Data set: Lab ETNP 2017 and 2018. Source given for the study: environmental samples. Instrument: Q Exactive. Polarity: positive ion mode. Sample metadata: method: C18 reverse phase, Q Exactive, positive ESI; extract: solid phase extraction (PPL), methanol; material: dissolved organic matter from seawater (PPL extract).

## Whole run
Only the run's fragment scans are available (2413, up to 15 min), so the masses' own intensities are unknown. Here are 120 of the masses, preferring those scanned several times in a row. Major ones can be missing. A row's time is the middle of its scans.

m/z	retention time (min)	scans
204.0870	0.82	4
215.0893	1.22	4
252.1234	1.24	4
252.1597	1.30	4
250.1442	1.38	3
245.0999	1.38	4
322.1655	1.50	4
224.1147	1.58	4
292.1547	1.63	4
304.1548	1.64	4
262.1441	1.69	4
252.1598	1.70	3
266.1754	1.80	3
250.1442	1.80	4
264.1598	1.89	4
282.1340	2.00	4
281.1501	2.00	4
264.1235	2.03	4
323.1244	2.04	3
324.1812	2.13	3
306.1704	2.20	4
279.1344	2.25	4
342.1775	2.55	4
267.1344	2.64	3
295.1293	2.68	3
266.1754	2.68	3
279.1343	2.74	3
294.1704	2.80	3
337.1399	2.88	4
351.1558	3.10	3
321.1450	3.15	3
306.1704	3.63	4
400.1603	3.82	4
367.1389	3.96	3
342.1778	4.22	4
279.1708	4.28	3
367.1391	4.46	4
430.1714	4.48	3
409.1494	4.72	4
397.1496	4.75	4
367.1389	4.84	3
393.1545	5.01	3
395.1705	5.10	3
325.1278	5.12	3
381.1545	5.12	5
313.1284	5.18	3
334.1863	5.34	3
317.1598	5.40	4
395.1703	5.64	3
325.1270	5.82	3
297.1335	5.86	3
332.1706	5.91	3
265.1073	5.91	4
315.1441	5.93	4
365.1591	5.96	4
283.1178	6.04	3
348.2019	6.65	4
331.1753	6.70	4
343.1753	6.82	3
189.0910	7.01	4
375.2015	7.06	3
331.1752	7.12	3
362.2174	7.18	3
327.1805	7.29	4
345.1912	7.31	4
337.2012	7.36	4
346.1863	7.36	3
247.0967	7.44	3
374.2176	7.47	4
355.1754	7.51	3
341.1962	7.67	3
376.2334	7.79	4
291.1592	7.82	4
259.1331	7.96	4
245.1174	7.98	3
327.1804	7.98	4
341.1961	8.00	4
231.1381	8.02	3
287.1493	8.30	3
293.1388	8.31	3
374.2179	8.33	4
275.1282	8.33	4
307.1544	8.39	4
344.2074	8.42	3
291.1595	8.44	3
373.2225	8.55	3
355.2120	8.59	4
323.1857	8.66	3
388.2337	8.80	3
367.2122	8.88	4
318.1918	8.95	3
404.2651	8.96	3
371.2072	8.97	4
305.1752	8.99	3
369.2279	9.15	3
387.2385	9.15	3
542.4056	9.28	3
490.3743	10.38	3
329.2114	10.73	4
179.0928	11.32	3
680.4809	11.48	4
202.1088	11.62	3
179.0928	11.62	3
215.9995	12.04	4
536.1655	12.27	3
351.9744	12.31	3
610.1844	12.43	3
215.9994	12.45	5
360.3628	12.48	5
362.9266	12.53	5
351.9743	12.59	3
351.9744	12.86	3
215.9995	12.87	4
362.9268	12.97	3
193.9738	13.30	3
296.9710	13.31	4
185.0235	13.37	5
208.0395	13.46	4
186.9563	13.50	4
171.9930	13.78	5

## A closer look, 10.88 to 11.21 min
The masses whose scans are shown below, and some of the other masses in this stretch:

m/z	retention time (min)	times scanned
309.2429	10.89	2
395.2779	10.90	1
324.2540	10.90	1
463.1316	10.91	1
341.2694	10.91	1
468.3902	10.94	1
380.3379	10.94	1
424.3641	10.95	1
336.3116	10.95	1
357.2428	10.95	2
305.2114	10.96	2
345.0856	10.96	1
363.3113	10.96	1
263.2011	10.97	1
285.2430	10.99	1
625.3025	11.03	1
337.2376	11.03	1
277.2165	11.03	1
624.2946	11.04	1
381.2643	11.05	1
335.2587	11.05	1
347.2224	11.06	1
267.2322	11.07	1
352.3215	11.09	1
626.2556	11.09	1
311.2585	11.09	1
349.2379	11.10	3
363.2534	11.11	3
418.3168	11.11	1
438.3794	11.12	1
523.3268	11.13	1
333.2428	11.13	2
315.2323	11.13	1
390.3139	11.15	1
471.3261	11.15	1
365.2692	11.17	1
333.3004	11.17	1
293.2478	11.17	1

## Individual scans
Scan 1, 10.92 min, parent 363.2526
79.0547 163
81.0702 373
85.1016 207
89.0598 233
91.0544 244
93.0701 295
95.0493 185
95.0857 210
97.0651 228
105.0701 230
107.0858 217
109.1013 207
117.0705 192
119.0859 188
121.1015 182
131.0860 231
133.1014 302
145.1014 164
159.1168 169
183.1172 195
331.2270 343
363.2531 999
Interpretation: Ion formula C22H35O4+; adduct and structure open.
Peak assignments:
- 363.2531 = C22H35O4+ (precursor)
- 331.2270 = C21H31O3+ (CH4O lost)
- 183.1172 = C14H15+
- 159.1168 = C12H15+
- 145.1014 = C11H13+
- 133.1014 = C10H13+
- 131.0860 = C10H11+
- 121.1015 = C9H13+
- 119.0859 = C9H11+
- 117.0705 = C9H9+
- 109.1013 = C8H13+
- 107.0858 = C8H11+
- 105.0701 = C8H9+
- 97.0651 = C6H9O+
- 95.0857 = C7H11+
- 95.0493 = C6H7O+
- 93.0701 = C7H9+
- 91.0544 = C7H7+
- 85.1016 = C6H13+
- 81.0702 = C6H9+
- 79.0547 = C6H7+

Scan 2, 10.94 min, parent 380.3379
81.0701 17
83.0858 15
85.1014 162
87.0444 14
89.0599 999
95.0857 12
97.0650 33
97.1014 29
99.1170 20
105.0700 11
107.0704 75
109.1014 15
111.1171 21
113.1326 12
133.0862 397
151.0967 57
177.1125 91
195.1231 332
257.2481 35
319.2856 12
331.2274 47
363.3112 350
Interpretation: Likely 3,6,9,12-Tetraoxatetracosan-1-ol, CCCCCCCCCCCCOCCOCCOCCOCCO or a close isomer (C20H42O5, [M+NH4]+).
Peak assignments:
- 363.3112 = C20H43O5+ (NH3 lost)
- 195.1231 = C8H19O5+ (C12H27N lost)
- 151.0967 = C6H15O4+
- 107.0704 = C4H11O3+
- 85.1014 = C6H13+

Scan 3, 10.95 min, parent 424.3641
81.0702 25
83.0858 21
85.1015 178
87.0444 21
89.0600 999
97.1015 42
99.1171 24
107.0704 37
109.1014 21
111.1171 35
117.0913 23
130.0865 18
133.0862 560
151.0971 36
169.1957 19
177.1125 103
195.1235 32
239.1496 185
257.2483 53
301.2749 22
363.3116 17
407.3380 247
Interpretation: Likely Laureth-5, CCCCCCCCCCCCOCCOCCOCCOCCOCCO or a close isomer (C22H46O6, [M+NH4]+).
Peak assignments:
- 407.3380 = C22H47O6+ (NH3 lost)
- 239.1496 = C10H23O6+ (C12H27N lost)
- 97.1015 = C7H13+
- 85.1015 = C6H13+

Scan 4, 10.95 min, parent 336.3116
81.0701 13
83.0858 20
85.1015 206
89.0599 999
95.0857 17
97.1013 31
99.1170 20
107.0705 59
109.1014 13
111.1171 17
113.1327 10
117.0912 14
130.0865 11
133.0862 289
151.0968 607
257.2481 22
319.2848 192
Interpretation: Likely Triethylene Glycol Monododecyl Ether, CCCCCCCCCCCCOCCOCCOCCO or a close isomer (C18H38O4, [M+NH4]+).
Peak assignments:
- 319.2848 = C18H39O4+ (NH3 lost)
- 151.0968 = C6H15O4+ (C12H27N lost)
- 107.0705 = C4H11O3+
- 85.1015 = C6H13+

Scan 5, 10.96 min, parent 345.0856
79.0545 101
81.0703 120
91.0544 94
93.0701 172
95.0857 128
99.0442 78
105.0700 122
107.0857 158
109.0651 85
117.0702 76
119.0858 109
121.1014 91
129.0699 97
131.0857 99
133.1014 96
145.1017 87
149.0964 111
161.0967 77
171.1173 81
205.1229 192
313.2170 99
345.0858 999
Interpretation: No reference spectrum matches. No formula scored well. Low-mass fragments fit 149.0964 C10H13O+, 133.1014 C10H13+, 131.0857 C10H11+, 129.0699 C10H9+, 121.1014 C9H13+, 119.0858 C9H11+, 117.0702 C9H9+, 109.0651 C7H9O+, 107.0857 C8H11+, 105.0700 C8H9+, 99.0442 C5H7O2+, 95.0857 C7H11+, 93.0701 C7H9+, 91.0544 C7H7+, 81.0703 C6H9+, 79.0545 C6H7+. Often a marker: 91.0544 (benzyl or tropylium); isomers are possible.

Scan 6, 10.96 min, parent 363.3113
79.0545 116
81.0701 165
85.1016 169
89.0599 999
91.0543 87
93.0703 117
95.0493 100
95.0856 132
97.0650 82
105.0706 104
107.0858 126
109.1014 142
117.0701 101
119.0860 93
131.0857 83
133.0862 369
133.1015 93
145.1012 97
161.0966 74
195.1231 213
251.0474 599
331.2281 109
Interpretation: Elutes with scan 2, and the two masses fit one molecule, C20H42O5, as [M+NH4]+ there and [M+H]+ here. Tentatively 3,6,9,12-Tetraoxatetracosan-1-ol, CCCCCCCCCCCCOCCOCCOCCOCCO or a related isomer (C20H42O5, [M+H]+).
Possible structures for C20H42O5 [M+H]+ (probability):
- 3,6,9,12-Tetraoxatetracosan-1-ol, CCCCCCCCCCCCOCCOCCOCCOCCO 0.26
- other 0.74
Peak assignments:
- 195.1231 = C8H19O5+ (C12H24 lost)
- 145.1012 = C11H13+
- 133.1015 = C10H13+
- 131.0857 = C10H11+
- 119.0860 = C9H11+
- 117.0701 = C9H9+
- 109.1014 = C8H13+
- 107.0858 = C8H11+
- 105.0706 = C8H9+
- 97.0650 = C6H9O+
- 95.0856 = C7H11+
- 95.0493 = C6H7O+
- 93.0703 = C7H9+
- 91.0543 = C7H7+
- 85.1016 = C6H13+
- 81.0701 = C6H9+
- 79.0545 = C6H7+

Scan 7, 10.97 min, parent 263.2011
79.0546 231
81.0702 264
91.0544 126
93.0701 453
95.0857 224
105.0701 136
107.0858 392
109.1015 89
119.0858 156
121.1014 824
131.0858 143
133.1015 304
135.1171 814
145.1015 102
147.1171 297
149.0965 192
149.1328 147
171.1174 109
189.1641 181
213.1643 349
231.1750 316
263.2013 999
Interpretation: Ion formula C17H27O2+; adduct and structure open.
Peak assignments:
- 263.2013 = C17H27O2+ (precursor)
- 231.1750 = C16H23O+ (CH4O lost)
- 213.1643 = C16H21+
- 189.1641 = C14H21+ (C3H6O2 lost)
- 149.1328 = C11H17+ (C6H10O2 lost)
- 149.0965 = C10H13O+ (C7H14O lost)
- 147.1171 = C11H15+ (C6H12O2 lost)
- 145.1015 = C11H13+ (C6H14O2 lost)
- 135.1171 = C10H15+ (C7H12O2 lost)
- 133.1015 = C10H13+ (C7H14O2 lost)
- 131.0858 = C10H11+ (C7H16O2 lost)
- 121.1014 = C9H13+ (C8H14O2 lost)
- 119.0858 = C9H11+ (C8H16O2 lost)
- 109.1015 = C8H13+ (C9H14O2 lost)
- 107.0858 = C8H11+ (C9H16O2 lost)
- 105.0701 = C8H9+ (C9H18O2 lost)
- 95.0857 = C7H11+ (C10H16O2 lost)
- 93.0701 = C7H9+ (C10H18O2 lost)
- 91.0544 = C7H7+ (C10H20O2 lost)
- 81.0702 = C6H9+ (C11H18O2 lost)
- 79.0546 = C6H7+ (C11H20O2 lost)

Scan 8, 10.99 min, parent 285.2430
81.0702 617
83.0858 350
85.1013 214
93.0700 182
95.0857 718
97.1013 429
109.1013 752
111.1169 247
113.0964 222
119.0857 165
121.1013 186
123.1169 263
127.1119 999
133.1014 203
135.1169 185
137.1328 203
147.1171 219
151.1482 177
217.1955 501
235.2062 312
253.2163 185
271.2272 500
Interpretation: Ion formula C17H33O3+; adduct and structure open.
Peak assignments:
- 271.2272 = C16H31O3+ (CH2 lost)
- 253.2163 = C16H29O2+ (CH4O lost)
- 235.2062 = C16H27O+
- 217.1955 = C16H25+
- 151.1482 = C11H19+ (C6H14O3 lost)
- 147.1171 = C11H15+
- 137.1328 = C10H17+ (C7H16O3 lost)
- 135.1169 = C10H15+
- 133.1014 = C10H13+
- 127.1119 = C8H15O+ (C9H18O2 lost)
- 123.1169 = C9H15+ (C8H18O3 lost)
- 121.1013 = C9H13+
- 119.0857 = C9H11+
- 113.0964 = C7H13O+ (C10H20O2 lost)
- 111.1169 = C8H15+ (C9H18O3 lost)
- 109.1013 = C8H13+ (C9H20O3 lost)
- 97.1013 = C7H13+ (C10H20O3 lost)
- 95.0857 = C7H11+ (C10H22O3 lost)
- 93.0700 = C7H9+
- 85.1013 = C6H13+
- 83.0858 = C6H11+
- 81.0702 = C6H9+

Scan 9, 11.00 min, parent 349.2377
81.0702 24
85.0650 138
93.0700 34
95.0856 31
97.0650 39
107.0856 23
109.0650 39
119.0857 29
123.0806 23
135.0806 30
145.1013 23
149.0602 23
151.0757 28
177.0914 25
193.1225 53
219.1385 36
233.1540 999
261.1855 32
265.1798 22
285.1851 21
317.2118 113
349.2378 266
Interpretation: Ion formula C21H33O4+; adduct and structure open.
Peak assignments:
- 349.2378 = C21H33O4+ (precursor)
- 317.2118 = C20H29O3+ (CH4O lost)
- 233.1540 = C15H21O2+ (C6H12O2 lost)
- 193.1225 = C12H17O2+ (C9H16O2 lost)
- 85.0650 = C5H9O+

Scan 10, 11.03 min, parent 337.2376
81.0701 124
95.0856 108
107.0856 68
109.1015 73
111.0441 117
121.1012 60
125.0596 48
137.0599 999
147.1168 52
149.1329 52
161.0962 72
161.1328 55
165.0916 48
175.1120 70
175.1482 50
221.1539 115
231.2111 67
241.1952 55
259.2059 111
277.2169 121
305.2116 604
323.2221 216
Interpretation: Ion formula C20H33O4+; adduct and structure open.
Peak assignments:
- 323.2221 = C19H31O4+ (CH2 lost)
- 305.2116 = C19H29O3+ (CH4O lost)
- 277.2169 = C18H29O2+ (C2H4O2 lost)
- 259.2059 = C18H27O+ (C2H6O3 lost)
- 241.1952 = C18H25+
- 231.2111 = C17H27+ (C3H6O4 lost)
- 221.1539 = C14H21O2+ (C6H12O2 lost)
- 175.1482 = C13H19+ (C7H14O4 lost)
- 175.1120 = C12H15O+ (C8H18O3 lost)
- 165.0916 = C10H13O2+ (C10H20O2 lost)
- 161.1328 = C12H17+ (C8H16O4 lost)
- 161.0962 = C11H13O+ (C9H20O3 lost)
- 149.1329 = C11H17+ (C9H16O4 lost)
- 147.1168 = C11H15+ (C9H18O4 lost)
- 137.0599 = C8H9O2+
- 125.0596 = C7H9O2+
- 121.1012 = C9H13+
- 111.0441 = C6H7O2+
- 109.1015 = C8H13+
- 107.0856 = C8H11+
- 95.0856 = C7H11+
- 81.0701 = C6H9+

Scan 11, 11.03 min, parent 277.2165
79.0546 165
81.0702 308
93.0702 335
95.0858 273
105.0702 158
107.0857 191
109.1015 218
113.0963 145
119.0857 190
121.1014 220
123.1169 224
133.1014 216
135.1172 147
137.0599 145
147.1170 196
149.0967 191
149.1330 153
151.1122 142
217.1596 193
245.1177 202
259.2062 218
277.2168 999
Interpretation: Ion formula C18H29O2+; adduct and structure open.
Peak assignments:
- 277.2168 = C18H29O2+ (precursor)
- 259.2062 = C18H27O+ (H2O lost)
- 217.1596 = C15H21O+ (C3H8O lost)
- 151.1122 = C10H15O+ (C8H14O lost)
- 149.1330 = C11H17+ (C7H12O2 lost)
- 149.0967 = C10H13O+ (C8H16O lost)
- 147.1170 = C11H15+ (C7H14O2 lost)
- 137.0599 = C8H9O2+ (C10H20 lost)
- 135.1172 = C10H15+ (C8H14O2 lost)
- 133.1014 = C10H13+ (C8H16O2 lost)
- 123.1169 = C9H15+ (C9H14O2 lost)
- 121.1014 = C9H13+ (C9H16O2 lost)
- 119.0857 = C9H11+ (C9H18O2 lost)
- 113.0963 = C7H13O+ (C11H16O lost)
- 109.1015 = C8H13+ (C10H16O2 lost)
- 107.0857 = C8H11+ (C10H18O2 lost)
- 105.0702 = C8H9+ (C10H20O2 lost)
- 95.0858 = C7H11+ (C11H18O2 lost)
- 93.0702 = C7H9+ (C11H20O2 lost)
- 81.0702 = C6H9+ (C12H20O2 lost)
- 79.0546 = C6H7+ (C12H22O2 lost)

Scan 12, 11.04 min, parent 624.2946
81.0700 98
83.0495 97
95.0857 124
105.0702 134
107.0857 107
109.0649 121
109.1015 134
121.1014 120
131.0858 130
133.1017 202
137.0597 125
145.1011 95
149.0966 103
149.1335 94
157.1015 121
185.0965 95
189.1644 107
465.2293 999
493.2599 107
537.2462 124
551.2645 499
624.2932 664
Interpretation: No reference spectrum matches. No formula scored well. Low-mass fragments fit 157.1015 C12H13+, 149.0966 C10H13O+, 145.1011 C11H13+, 133.1017 C10H13+, 131.0858 C10H11+, 121.1014 C9H13+, 109.1015 C8H13+, 109.0649 C7H9O+, 107.0857 C8H11+, 105.0702 C8H9+, 95.0857 C7H11+, 83.0495 C5H7O+, 81.0700 C6H9+.

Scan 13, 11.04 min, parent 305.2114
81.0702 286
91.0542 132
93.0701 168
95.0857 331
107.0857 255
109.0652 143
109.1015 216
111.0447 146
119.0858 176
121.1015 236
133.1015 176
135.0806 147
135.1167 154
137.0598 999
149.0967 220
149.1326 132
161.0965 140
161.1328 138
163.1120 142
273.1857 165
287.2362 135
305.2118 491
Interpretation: Ion formula C19H29O3+; adduct and structure open.
Peak assignments:
- 305.2118 = C19H29O3+ (precursor)
- 273.1857 = C18H25O2+ (CH4O lost)
- 163.1120 = C11H15O+ (C8H14O2 lost)
- 161.1328 = C12H17+ (C7H12O3 lost)
- 161.0965 = C11H13O+ (C8H16O2 lost)
- 149.1326 = C11H17+ (C8H12O3 lost)
- 149.0967 = C10H13O+ (C9H16O2 lost)
- 137.0598 = C8H9O2+ (C11H20O lost)
- 135.1167 = C10H15+ (C9H14O3 lost)
- 135.0806 = C9H11O+ (C10H18O2 lost)
- 133.1015 = C10H13+ (C9H16O3 lost)
- 121.1015 = C9H13+ (C10H16O3 lost)
- 119.0858 = C9H11+ (C10H18O3 lost)
- 111.0447 = C6H7O2+ (C13H22O lost)
- 109.1015 = C8H13+ (C11H16O3 lost)
- 109.0652 = C7H9O+ (C12H20O2 lost)
- 107.0857 = C8H11+ (C11H18O3 lost)
- 95.0857 = C7H11+
- 93.0701 = C7H9+
- 91.0542 = C7H7+
- 81.0702 = C6H9+

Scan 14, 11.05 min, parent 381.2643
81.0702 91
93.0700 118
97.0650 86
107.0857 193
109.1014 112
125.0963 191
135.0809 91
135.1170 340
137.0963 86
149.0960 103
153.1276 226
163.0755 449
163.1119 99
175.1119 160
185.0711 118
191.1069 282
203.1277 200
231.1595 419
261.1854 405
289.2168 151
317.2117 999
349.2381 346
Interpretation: Ion C22H37O5+, likely [M+H]+ of C22H36O5; structure open.
Peak assignments:
- 349.2381 = C21H33O4+ (CH4O lost)
- 317.2117 = C20H29O3+
- 289.2168 = C19H29O2+ (C3H8O3 lost)
- 261.1854 = C17H25O2+ (C5H12O3 lost)
- 231.1595 = C12H23O4+ (C10H14O lost)
- 203.1277 = C10H19O4+ (C12H18O lost)
- 191.1069 = C12H15O2+ (C10H22O3 lost)
- 175.1119 = C12H15O+
- 163.1119 = C11H15O+
- 163.0755 = C10H11O2+
- 153.1276 = C10H17O+
- 149.0960 = C10H13O+
- 137.0963 = C9H13O+
- 135.1170 = C10H15+
- 135.0809 = C9H11O+
- 125.0963 = C8H13O+
- 109.1014 = C8H13+
- 107.0857 = C8H11+
- 97.0650 = C6H9O+
- 93.0700 = C7H9+
- 81.0702 = C6H9+

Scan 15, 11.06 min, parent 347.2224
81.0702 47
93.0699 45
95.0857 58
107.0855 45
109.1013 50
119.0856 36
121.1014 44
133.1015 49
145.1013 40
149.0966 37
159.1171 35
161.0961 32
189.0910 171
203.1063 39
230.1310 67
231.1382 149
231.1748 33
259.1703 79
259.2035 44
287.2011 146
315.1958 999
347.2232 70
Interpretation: Ion C21H31O4+, likely [M+H]+ of C21H30O4; structure open.
Peak assignments:
- 347.2232 = C21H31O4+ (precursor)
- 315.1958 = C20H27O3+ (CH4O lost)
- 287.2011 = C19H27O2+ (C2H4O2 lost)
- 259.1703 = C17H23O2+ (C4H8O2 lost)
- 231.1382 = C15H19O2+ (C6H12O2 lost)
- 189.0910 = C12H13O2+ (C9H18O2 lost)
- 133.1015 = C10H13+
- 121.1014 = C9H13+
- 109.1013 = C8H13+
- 107.0855 = C8H11+
- 95.0857 = C7H11+
- 93.0699 = C7H9+
- 81.0702 = C6H9+

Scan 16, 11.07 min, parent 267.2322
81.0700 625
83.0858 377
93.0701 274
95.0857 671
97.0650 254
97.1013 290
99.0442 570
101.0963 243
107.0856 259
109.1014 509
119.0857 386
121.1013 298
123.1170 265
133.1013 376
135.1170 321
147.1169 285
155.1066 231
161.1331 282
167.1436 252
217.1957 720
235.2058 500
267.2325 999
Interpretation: Ion formula C17H31O2+; adduct and structure open.
Peak assignments:
- 267.2325 = C17H31O2+ (precursor)
- 235.2058 = C16H27O+ (CH4O lost)
- 217.1957 = C16H25+
- 167.1436 = C11H19O+ (C6H12O lost)
- 155.1066 = C9H15O2+ (C8H16 lost)
- 135.1170 = C10H15+ (C7H16O2 lost)
- 133.1013 = C10H13+
- 123.1170 = C9H15+ (C8H16O2 lost)
- 121.1013 = C9H13+ (C8H18O2 lost)
- 119.0857 = C9H11+
- 109.1014 = C8H13+ (C9H18O2 lost)
- 107.0856 = C8H11+ (C9H20O2 lost)
- 101.0963 = C6H13O+ (C11H18O lost)
- 99.0442 = C5H7O2+ (C12H24 lost)
- 97.1013 = C7H13+ (C10H18O2 lost)
- 97.0650 = C6H9O+ (C11H22O lost)
- 95.0857 = C7H11+ (C10H20O2 lost)
- 93.0701 = C7H9+ (C10H22O2 lost)
- 83.0858 = C6H11+ (C11H20O2 lost)
- 81.0700 = C6H9+ (C11H22O2 lost)

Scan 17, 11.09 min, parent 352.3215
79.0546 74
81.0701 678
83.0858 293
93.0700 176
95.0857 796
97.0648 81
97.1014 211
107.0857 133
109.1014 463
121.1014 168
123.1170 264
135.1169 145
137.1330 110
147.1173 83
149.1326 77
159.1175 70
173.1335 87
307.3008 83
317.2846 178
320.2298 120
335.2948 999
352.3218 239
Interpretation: Tentatively the lipid FA 22:3 (C22H38O2, [M+NH4]+).
Peak assignments:
- 352.3218 = C22H42NO2+ (precursor)
- 335.2948 = C22H39O2+ (NH3 lost)
- 317.2846 = C22H37O+ (H2O + NH3 lost)
- 307.3008 = C21H39O+ (CH3NO lost)
- 173.1335 = C13H17+
- 159.1175 = C12H15+
- 149.1326 = C11H17+
- 147.1173 = C11H15+
- 137.1330 = C10H17+
- 135.1169 = C10H15+
- 123.1170 = C9H15+
- 121.1014 = C9H13+
- 109.1014 = C8H13+
- 107.0857 = C8H11+
- 97.1014 = C7H13+
- 97.0648 = C6H9O+
- 95.0857 = C7H11+
- 93.0700 = C7H9+
- 83.0858 = C6H11+
- 81.0701 = C6H9+
- 79.0546 = C6H7+

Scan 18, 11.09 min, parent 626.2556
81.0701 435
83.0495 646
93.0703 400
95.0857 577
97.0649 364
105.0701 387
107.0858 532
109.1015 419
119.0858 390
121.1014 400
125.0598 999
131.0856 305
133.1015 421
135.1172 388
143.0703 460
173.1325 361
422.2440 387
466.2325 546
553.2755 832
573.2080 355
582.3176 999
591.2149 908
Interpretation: Likely siloxane background ion. A better scan would help confirm this.

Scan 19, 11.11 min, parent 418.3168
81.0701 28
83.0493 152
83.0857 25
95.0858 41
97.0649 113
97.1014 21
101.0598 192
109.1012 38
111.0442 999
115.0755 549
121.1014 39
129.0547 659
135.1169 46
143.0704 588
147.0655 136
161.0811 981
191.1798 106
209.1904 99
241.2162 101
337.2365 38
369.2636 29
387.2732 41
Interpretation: Ion formula C22H44NO6+; adduct and structure open. Class: Fatty Acyls.
Peak assignments:
- 241.2162 = C15H29O2+ (C7H15NO4 lost)
- 209.1904 = C14H25O+
- 191.1798 = C14H23+
- 161.0811 = C7H13O4+
- 147.0655 = C6H11O4+
- 143.0704 = C7H11O3+
- 135.1169 = C10H15+
- 129.0547 = C6H9O3+
- 115.0755 = C6H11O2+
- 111.0442 = C6H7O2+
- 101.0598 = C5H9O2+
- 97.0649 = C6H9O+
- 95.0858 = C7H11+
- 83.0493 = C5H7O+

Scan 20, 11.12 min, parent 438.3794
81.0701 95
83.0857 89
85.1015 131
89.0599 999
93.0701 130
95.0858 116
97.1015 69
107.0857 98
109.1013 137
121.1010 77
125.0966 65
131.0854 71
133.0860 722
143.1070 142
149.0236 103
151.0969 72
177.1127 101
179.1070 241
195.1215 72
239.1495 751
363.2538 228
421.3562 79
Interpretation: Best ion formula, uncertain: C23H52NO6+.
Possible structures for C23H48O6 [M+NH4]+ (probability):
- 2-[2-[2-[2-(2-tridecoxyethoxy)ethoxy]ethoxy]ethoxy]ethanol, CCCCCCCCCCCCCOCCOCCOCCOCCOCCO 0.32
- other 0.68
Peak assignments:
- 239.1495 = C10H23O6+ (C13H29N lost)
- 179.1070 = C11H15O2+
- 151.0969 = C6H15O4+
- 143.1070 = C8H15O2+
- 131.0854 = C10H11+
- 125.0966 = C8H13O+
- 121.1010 = C9H13+
- 109.1013 = C8H13+
- 107.0857 = C8H11+
- 97.1015 = C7H13+
- 95.0858 = C7H11+
- 93.0701 = C7H9+
- 85.1015 = C6H13+
- 83.0857 = C6H11+
- 81.0701 = C6H9+

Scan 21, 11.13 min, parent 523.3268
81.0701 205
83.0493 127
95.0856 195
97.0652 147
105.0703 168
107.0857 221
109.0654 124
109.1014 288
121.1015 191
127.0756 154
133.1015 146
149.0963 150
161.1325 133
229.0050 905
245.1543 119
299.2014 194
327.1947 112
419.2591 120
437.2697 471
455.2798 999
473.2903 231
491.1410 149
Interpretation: Ion formula C29H47O8+; adduct and structure open. A better scan would help confirm this.
Peak assignments:
- 473.2903 = C28H41O6+
- 455.2798 = C28H39O5+
- 437.2697 = C28H37O4+
- 419.2591 = C28H35O3+
- 299.2014 = C20H27O2+
- 245.1543 = C16H21O2+
- 161.1325 = C12H17+
- 149.0963 = C10H13O+
- 133.1015 = C10H13+
- 127.0756 = C7H11O2+
- 121.1015 = C9H13+
- 109.1014 = C8H13+
- 109.0654 = C7H9O+
- 107.0857 = C8H11+
- 105.0703 = C8H9+
- 97.0652 = C6H9O+
- 95.0856 = C7H11+
- 83.0493 = C5H7O+
- 81.0701 = C6H9+

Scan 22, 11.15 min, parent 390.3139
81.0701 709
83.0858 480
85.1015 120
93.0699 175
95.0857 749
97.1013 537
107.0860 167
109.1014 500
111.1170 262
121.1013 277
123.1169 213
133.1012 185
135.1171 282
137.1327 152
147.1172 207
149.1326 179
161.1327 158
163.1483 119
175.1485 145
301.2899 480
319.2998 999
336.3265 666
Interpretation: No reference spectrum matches. No formula scored well. Low-mass fragments fit 163.1483 C12H19+, 161.1327 C12H17+, 149.1326 C11H17+, 147.1172 C11H15+, 137.1327 C10H17+, 135.1171 C10H15+, 133.1012 C10H13+, 123.1169 C9H15+, 121.1013 C9H13+, 111.1170 C8H15+, 109.1014 C8H13+, 107.0860 C8H11+, 97.1013 C7H13+, 95.0857 C7H11+, 93.0699 C7H9+, 85.1015 C6H13+, 83.0858 C6H11+, 81.0701 C6H9+.

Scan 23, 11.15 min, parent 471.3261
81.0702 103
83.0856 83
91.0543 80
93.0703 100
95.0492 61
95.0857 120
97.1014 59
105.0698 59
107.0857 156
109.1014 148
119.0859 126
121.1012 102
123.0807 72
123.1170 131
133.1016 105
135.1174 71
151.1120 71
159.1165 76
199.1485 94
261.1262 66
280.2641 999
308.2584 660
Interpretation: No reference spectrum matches. Tentative formulas, best first: C25H47N2O4S+, score 0.26. Low-mass fragments fit 159.1165 C12H15+, 151.1120 C10H15O+, 135.1174 C10H15+, 133.1016 C10H13+, 123.1170 C9H15+, 123.0807 C8H11O+, 121.1012 C9H13+, 119.0859 C9H11+, 109.1014 C8H13+, 107.0857 C8H11+, 105.0698 C8H9+, 97.1014 C7H13+, 95.0857 C7H11+, 95.0492 C6H7O+, 93.0703 C7H9+, 91.0543 C7H7+, 83.0856 C6H11+, 81.0702 C6H9+.

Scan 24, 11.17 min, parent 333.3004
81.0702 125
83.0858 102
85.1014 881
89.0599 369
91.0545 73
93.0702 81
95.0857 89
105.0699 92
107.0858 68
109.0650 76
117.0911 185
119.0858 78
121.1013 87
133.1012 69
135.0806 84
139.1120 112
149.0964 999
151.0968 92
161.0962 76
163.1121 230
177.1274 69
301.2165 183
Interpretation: Ion C19H41O4+, likely [M+H]+ of C19H40O4; structure open.
Peak assignments:
- 151.0968 = C6H15O4+ (C13H26 lost)
- 139.1120 = C9H15O+
- 133.1012 = C10H13+
- 121.1013 = C9H13+
- 119.0858 = C9H11+
- 117.0911 = C6H13O2+
- 109.0650 = C7H9O+
- 107.0858 = C8H11+
- 105.0699 = C8H9+
- 95.0857 = C7H11+
- 93.0702 = C7H9+
- 91.0545 = C7H7+
- 85.1014 = C6H13+
- 83.0858 = C6H11+
- 81.0702 = C6H9+

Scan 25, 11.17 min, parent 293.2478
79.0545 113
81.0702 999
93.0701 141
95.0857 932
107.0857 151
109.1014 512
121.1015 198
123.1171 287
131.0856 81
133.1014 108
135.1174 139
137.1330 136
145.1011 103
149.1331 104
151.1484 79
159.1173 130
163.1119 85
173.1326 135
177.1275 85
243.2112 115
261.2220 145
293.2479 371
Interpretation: Ion C19H33O2+, likely [M+H]+ of C19H32O2; structure open.
Peak assignments:
- 293.2479 = C19H33O2+ (precursor)
- 261.2220 = C18H29O+ (CH4O lost)
- 243.2112 = C18H27+
- 177.1275 = C12H17O+ (C7H16O lost)
- 163.1119 = C11H15O+ (C8H18O lost)
- 159.1173 = C12H15+
- 151.1484 = C11H19+ (C8H14O2 lost)
- 149.1331 = C11H17+ (C8H16O2 lost)
- 145.1011 = C11H13+
- 137.1330 = C10H17+ (C9H16O2 lost)
- 135.1174 = C10H15+ (C9H18O2 lost)
- 133.1014 = C10H13+ (C9H20O2 lost)
- 131.0856 = C10H11+
- 123.1171 = C9H15+ (C10H18O2 lost)
- 121.1015 = C9H13+ (C10H20O2 lost)
- 109.1014 = C8H13+ (C11H20O2 lost)
- 107.0857 = C8H11+ (C11H22O2 lost)
- 95.0857 = C7H11+ (C12H22O2 lost)
- 93.0701 = C7H9+
- 81.0702 = C6H9+
- 79.0545 = C6H7+

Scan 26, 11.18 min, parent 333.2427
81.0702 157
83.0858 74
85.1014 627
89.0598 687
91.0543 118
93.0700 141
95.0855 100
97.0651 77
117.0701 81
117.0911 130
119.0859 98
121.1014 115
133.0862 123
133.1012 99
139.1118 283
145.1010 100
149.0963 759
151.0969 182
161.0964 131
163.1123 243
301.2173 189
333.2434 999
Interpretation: Ion formula C21H33O3+; adduct and structure open.
Peak assignments:
- 333.2434 = C21H33O3+ (precursor)
- 301.2173 = C20H29O2+ (CH4O lost)
- 163.1123 = C11H15O+ (C10H18O2 lost)
- 161.0964 = C11H13O+ (C10H20O2 lost)
- 149.0963 = C10H13O+ (C11H20O2 lost)
- 145.1010 = C11H13+ (C10H20O3 lost)
- 139.1118 = C9H15O+ (C12H18O2 lost)
- 133.1012 = C10H13+
- 121.1014 = C9H13+
- 119.0859 = C9H11+
- 117.0911 = C6H13O2+
- 117.0701 = C9H9+
- 97.0651 = C6H9O+
- 95.0855 = C7H11+
- 93.0700 = C7H9+
- 91.0543 = C7H7+
- 85.1014 = C6H13+
- 83.0858 = C6H11+
- 81.0702 = C6H9+

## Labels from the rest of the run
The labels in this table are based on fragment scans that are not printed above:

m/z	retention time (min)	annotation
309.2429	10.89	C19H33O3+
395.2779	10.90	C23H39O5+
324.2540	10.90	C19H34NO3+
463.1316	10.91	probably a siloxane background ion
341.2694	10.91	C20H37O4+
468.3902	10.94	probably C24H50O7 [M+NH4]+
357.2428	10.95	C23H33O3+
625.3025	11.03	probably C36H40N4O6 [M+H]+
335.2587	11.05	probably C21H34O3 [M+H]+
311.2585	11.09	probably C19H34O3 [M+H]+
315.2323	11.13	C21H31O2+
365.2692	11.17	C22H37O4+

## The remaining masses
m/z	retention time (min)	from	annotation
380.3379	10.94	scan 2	likely 3,6,9,12-Tetraoxatetracosan-1-ol or an isomer, C20H42O5 [M+NH4]+, usually a lab contaminant
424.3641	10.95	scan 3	likely Laureth-5 or an isomer, C22H46O6 [M+NH4]+, usually a lab contaminant
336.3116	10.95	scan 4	likely Triethylene Glycol Monododecyl Ether or an isomer, C18H38O4 [M+NH4]+, usually a lab contaminant
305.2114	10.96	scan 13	C19H29O3+
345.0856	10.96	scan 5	unknown
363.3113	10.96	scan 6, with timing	probably [M+H]+ of the molecule that gives 380.3379 (likely 3,6,9,12-Tetraoxatetracosan-1-ol or an isomer), usually a lab contaminant
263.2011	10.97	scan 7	C17H27O2+
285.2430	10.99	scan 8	C17H33O3+
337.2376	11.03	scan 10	C20H33O4+
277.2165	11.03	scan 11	C18H29O2+
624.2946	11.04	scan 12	unknown
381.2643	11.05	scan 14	probably C22H36O5 [M+H]+
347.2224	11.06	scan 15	probably C21H30O4 [M+H]+
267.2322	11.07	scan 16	C17H31O2+
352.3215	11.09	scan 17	tentatively FA 22:3, C22H38O2 [M+NH4]+
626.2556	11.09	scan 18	probably a siloxane background ion
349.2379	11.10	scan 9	C21H33O4+
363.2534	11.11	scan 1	C22H35O4+
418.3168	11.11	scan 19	C22H44NO6+
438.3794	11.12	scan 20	tentatively C23H52NO6+
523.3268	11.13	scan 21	probably C29H47O8+
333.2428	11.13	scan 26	C21H33O3+
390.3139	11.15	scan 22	unknown
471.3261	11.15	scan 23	unknown
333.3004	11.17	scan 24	probably C19H40O4 [M+H]+
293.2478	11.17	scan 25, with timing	probably [M+H-H2O]+ of the molecule that gives 311.2585 (C19H34O3)

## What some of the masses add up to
- At 10.94 min, 2 masses probably come from one molecule, likely 3,6,9,12-Tetraoxatetracosan-1-ol or an isomer (C20H42O5), usually a lab contaminant: 380.3379 [M+NH4]+ and 363.3113 [M+H]+.
- At 11.09 min, 2 masses probably come from one molecule, C19H34O3: 311.2585 [M+H]+ and 293.2478 [M+H-H2O]+.